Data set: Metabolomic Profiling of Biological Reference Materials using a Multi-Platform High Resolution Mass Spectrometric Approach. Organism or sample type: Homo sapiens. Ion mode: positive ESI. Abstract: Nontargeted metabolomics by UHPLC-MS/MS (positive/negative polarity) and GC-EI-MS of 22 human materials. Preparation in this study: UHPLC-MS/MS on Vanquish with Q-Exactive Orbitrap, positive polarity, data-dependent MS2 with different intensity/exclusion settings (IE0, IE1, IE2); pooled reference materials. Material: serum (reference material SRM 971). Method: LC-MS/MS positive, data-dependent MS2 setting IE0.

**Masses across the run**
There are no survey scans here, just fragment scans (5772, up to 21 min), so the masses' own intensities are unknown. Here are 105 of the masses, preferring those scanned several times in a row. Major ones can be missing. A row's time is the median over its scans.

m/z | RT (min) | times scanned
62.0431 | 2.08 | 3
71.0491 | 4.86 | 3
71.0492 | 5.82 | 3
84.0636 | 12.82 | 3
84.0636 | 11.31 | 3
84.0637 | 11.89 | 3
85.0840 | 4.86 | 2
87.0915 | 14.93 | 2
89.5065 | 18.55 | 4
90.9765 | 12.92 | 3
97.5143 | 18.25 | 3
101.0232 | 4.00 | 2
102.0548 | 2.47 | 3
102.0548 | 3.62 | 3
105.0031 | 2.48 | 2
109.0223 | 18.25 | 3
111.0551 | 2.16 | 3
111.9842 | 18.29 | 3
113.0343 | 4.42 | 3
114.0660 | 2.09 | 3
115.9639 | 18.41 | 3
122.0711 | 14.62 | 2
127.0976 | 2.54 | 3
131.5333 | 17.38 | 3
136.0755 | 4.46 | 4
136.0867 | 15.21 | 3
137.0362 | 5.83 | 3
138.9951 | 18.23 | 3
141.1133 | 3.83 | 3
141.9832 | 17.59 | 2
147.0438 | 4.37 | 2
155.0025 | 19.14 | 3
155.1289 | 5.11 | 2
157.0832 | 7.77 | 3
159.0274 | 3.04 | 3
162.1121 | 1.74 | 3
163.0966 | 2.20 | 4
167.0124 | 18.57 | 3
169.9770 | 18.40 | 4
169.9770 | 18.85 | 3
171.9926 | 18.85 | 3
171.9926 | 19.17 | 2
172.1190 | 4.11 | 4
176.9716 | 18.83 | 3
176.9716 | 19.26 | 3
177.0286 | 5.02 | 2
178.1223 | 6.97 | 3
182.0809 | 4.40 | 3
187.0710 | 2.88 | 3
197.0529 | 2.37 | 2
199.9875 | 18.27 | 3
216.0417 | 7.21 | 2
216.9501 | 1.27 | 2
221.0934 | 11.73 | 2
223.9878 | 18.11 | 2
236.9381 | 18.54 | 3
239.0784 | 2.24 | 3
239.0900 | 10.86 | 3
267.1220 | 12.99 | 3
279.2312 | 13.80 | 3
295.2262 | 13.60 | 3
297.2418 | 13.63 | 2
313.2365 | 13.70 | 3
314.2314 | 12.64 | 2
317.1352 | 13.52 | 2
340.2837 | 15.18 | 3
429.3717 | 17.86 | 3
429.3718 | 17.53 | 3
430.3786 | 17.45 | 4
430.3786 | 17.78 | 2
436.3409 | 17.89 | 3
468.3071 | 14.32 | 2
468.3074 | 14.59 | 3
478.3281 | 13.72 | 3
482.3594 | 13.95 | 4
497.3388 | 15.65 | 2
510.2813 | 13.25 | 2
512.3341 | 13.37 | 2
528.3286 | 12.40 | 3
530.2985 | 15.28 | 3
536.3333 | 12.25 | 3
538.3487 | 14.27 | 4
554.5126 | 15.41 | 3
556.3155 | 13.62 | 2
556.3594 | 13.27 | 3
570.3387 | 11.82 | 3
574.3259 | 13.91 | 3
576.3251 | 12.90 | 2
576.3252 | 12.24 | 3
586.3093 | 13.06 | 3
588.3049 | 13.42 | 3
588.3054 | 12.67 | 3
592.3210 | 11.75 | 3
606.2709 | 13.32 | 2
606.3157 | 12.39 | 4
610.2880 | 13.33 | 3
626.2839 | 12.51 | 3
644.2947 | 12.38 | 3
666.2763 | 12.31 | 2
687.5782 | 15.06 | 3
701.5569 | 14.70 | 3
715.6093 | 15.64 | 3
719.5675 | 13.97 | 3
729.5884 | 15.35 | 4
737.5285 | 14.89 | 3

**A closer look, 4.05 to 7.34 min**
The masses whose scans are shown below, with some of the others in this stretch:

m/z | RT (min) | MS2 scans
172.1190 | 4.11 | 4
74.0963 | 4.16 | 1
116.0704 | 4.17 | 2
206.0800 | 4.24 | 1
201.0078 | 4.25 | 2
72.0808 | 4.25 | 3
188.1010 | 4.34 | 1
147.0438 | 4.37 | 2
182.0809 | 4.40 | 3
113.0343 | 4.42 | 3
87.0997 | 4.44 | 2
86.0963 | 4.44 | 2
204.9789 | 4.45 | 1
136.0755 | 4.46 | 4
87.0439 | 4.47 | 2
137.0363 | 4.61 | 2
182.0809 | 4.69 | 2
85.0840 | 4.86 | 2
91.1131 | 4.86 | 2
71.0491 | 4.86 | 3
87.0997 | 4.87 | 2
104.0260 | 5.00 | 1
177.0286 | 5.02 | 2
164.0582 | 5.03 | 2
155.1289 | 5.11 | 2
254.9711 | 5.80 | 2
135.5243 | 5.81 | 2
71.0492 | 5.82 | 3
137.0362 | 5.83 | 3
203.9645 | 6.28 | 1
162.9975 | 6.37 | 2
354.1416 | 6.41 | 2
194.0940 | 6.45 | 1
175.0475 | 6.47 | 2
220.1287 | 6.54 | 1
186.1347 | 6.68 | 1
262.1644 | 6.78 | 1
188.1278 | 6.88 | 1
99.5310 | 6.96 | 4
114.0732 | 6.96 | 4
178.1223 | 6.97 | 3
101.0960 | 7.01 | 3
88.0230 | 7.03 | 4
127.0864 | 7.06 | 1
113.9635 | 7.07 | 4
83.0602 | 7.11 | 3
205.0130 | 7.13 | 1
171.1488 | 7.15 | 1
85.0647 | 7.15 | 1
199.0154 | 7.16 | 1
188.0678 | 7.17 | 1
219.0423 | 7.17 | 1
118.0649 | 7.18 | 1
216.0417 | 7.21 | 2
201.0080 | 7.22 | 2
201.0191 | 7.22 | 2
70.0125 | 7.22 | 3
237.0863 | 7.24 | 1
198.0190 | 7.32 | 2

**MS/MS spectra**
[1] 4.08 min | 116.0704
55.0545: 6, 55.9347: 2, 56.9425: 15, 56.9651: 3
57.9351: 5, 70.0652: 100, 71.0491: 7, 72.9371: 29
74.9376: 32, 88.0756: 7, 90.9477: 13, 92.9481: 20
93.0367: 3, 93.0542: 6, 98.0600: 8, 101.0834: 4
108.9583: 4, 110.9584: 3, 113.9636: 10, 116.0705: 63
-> Precursor loses CH2O2 to 70.0652. Likely Proline, O=C(O)C1CCCN1 (C5H9NO2, [M+H]+).

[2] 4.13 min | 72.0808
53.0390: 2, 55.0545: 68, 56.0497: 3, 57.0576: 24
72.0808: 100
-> Precursor loses NH3 to 55.0545. Ion C4H10N+, likely [M+H]+ of C4H9N; structure open.
Structure candidates, most likely first:
  Pyrrolidine, C1CCNC1 as [M+H]+, p=0.38
  1-amino-2-methylpropan-2-ol, CC(C)(O)CN as [M+H-H2O]+, p=0.05
  not listed, p=0.57

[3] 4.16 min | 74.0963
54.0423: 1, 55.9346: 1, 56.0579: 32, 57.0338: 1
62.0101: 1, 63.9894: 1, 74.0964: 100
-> The ion is C4H12N+.

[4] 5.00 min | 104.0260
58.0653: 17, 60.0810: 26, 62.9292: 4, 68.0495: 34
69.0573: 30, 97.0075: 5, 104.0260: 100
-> Precursor loses HCl to 68.0495. Small ions: 68.0495 C4H6N+.

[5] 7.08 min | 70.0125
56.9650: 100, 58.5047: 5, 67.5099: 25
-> Reads as inorganic or metal-containing ion.

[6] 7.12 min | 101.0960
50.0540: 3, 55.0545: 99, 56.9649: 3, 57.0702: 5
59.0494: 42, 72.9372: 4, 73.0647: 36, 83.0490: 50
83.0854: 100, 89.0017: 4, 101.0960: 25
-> Precursor loses H2O to 83.0854, C2H4 to 73.0647, C3H6 to 59.0494, C2H6O to 55.0545. Ion C6H13O+, likely [M+H]+ of C6H12O; structure open.

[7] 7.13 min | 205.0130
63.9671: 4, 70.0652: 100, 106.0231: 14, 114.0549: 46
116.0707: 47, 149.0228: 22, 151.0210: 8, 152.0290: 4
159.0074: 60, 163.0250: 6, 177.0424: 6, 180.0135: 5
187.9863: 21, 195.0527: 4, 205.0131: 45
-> Precursor loses NH3 to 187.9863, CH2O2 to 159.0074.

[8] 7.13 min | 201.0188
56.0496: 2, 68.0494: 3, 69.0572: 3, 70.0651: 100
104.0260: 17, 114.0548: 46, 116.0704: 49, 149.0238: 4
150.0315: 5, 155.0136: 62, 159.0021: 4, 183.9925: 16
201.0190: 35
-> Precursor loses NH3 to 183.9925, CH2O2 to 155.0136. Ion C5H11Cl2N2O2+, likely [M+H]+ of C5H10Cl2N2O2; structure open. Class: Carboxylic acids and derivatives.
Structure candidates for C5H10Cl2N2O2 [M+H]+, most likely first:
  2-amino-5-(dichloroamino)pentanoic acid, NC(CCCN(Cl)Cl)C(=O)O, p=0.49
  O=C(O)C(CCCNCl)NCl (in silico), p=0.06
  not listed, p=0.45

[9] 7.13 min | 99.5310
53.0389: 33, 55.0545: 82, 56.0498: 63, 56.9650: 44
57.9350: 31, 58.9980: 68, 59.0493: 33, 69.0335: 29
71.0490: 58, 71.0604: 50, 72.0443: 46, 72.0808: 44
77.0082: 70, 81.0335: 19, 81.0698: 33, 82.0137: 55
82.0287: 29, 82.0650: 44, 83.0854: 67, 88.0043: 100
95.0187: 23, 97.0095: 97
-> Not annotated.

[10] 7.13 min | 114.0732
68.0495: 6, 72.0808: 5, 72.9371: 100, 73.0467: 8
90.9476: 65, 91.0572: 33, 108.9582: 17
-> Not annotated.

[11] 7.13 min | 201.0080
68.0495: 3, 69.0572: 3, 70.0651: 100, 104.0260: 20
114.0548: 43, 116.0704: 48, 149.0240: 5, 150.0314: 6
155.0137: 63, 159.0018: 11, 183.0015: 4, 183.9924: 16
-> Reads as inorganic or metal-containing ion. This scan alone may not settle the call.

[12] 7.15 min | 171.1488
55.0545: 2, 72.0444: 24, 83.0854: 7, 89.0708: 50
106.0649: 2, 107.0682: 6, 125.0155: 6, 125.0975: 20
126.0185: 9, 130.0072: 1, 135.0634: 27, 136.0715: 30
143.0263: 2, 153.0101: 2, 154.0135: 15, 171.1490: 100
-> Ion C9H19N2O+, likely [M+H]+ of C9H18N2O; structure open.

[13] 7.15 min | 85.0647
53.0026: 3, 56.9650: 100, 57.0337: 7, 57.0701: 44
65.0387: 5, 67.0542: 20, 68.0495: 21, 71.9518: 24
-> Precursor loses H2O to 67.0542, CO to 57.0701. Ion C5H9O+, likely [M+H]+ of C5H8O; structure open.

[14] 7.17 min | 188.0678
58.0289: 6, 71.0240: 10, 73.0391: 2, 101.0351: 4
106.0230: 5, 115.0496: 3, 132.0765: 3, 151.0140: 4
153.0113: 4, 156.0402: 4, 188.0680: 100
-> The ion is C9H11NNaO2+. Another ion of the same compound would help confirm this.

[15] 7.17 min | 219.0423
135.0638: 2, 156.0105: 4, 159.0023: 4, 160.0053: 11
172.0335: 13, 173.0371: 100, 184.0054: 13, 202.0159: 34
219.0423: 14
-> Reads as iron adduct ion (FeC6H15N2O3+).

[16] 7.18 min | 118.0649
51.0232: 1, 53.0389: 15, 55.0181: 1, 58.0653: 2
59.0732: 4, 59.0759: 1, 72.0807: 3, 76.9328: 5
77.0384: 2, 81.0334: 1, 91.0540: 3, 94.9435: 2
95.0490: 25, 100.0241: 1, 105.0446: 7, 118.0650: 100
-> Precursor loses HCN to 91.0540. The ion is C8H8N+.

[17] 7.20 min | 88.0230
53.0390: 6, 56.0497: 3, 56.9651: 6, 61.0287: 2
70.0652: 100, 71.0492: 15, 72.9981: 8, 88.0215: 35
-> No confident match or formula.

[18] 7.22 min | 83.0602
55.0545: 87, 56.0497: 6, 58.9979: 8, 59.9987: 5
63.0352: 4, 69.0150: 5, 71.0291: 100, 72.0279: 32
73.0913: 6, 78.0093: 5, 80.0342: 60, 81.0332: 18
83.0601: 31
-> Ion C4H7N2+, likely [M+H]+ of C4H6N2; structure open. Some main peaks are unassigned, so the spectrum may be mixed.

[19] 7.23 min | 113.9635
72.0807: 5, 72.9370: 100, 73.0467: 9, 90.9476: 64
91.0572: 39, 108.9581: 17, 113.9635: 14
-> Reads as iron adduct ion (FeC2H4NO+).

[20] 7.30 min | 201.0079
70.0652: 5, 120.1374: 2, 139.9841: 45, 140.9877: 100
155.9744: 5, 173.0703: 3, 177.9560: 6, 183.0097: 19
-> Reads as inorganic or metal-containing ion.

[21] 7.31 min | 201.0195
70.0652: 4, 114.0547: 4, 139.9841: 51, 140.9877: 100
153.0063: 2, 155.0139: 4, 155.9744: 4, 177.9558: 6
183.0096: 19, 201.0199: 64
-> Precursor loses H2O to 183.0096. Best ion formula, uncertain: C5H11Cl2N2O2+. This scan alone may not settle the call.

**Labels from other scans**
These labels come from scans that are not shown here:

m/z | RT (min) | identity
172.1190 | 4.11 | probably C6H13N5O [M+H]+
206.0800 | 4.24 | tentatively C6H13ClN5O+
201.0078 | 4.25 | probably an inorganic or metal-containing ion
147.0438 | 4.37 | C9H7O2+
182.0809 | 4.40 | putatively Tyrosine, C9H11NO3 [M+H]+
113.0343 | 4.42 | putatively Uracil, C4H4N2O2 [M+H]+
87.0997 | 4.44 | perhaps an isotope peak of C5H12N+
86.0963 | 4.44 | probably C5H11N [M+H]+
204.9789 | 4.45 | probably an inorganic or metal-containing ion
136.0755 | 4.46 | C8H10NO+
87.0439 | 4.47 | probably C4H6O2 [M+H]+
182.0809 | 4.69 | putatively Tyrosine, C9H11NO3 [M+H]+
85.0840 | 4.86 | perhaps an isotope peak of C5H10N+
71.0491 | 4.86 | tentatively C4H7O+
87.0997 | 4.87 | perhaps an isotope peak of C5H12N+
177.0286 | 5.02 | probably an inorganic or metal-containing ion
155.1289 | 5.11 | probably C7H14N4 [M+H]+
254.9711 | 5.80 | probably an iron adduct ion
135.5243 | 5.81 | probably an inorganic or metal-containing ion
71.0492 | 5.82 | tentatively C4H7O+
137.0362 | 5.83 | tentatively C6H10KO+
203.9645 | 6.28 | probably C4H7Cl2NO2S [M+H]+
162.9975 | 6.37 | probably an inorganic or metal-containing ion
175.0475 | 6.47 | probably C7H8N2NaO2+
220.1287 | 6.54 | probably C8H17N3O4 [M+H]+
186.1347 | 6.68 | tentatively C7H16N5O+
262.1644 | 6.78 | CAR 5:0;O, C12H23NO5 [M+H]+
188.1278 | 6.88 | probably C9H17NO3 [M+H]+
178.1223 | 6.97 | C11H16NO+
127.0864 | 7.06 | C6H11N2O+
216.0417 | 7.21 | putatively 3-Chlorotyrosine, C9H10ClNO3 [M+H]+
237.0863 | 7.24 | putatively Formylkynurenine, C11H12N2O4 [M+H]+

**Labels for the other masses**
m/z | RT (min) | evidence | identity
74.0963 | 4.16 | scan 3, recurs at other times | probably C4H12N+ (perhaps background, or a peak's tail)
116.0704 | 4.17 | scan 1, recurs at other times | likely Proline, C5H9NO2 [M+H]+ (perhaps background, or a peak's tail)
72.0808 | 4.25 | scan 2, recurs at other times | probably C4H9N [M+H]+ (perhaps background, or a peak's tail)
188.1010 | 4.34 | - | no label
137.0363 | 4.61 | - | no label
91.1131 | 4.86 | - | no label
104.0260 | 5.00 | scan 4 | no label
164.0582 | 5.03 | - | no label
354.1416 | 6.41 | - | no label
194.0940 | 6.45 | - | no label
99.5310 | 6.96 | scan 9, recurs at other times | no label (perhaps background, or a peak's tail)
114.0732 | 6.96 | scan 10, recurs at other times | no label (perhaps background, or a peak's tail)
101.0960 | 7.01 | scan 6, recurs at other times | probably C6H12O [M+H]+ (perhaps background, or a peak's tail)
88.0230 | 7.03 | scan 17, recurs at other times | no label (perhaps background, or a peak's tail)
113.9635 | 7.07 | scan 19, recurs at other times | probably an iron adduct ion (perhaps background, or a peak's tail)
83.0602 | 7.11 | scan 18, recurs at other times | probably C4H6N2 [M+H]+ (the spectrum may be mixed) (perhaps background, or a peak's tail)
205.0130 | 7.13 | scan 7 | no label
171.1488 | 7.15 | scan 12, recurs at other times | probably C9H18N2O [M+H]+ (perhaps background, or a peak's tail)
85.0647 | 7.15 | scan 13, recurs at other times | probably C5H8O [M+H]+ (perhaps background, or a peak's tail)
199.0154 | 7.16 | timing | probably [M+H-NH3]+ of the molecule that gives 216.0417 (putatively 3-Chlorotyrosine)
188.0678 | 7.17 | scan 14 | probably C9H11NNaO2+
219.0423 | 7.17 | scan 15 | probably an iron adduct ion
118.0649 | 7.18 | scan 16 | probably C8H8N+
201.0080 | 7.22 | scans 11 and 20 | probably an inorganic or metal-containing ion
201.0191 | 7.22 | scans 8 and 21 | probably C5H10Cl2N2O2 [M+H]+
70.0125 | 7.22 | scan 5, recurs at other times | probably an inorganic or metal-containing ion (perhaps background, or a peak's tail)
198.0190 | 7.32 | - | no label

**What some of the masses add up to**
- At 7.21 min, 2 masses probably come from one molecule, putatively 3-Chlorotyrosine (C9H10ClNO3): 216.0417 [M+H]+ and 199.0154 [M+H-NH3]+.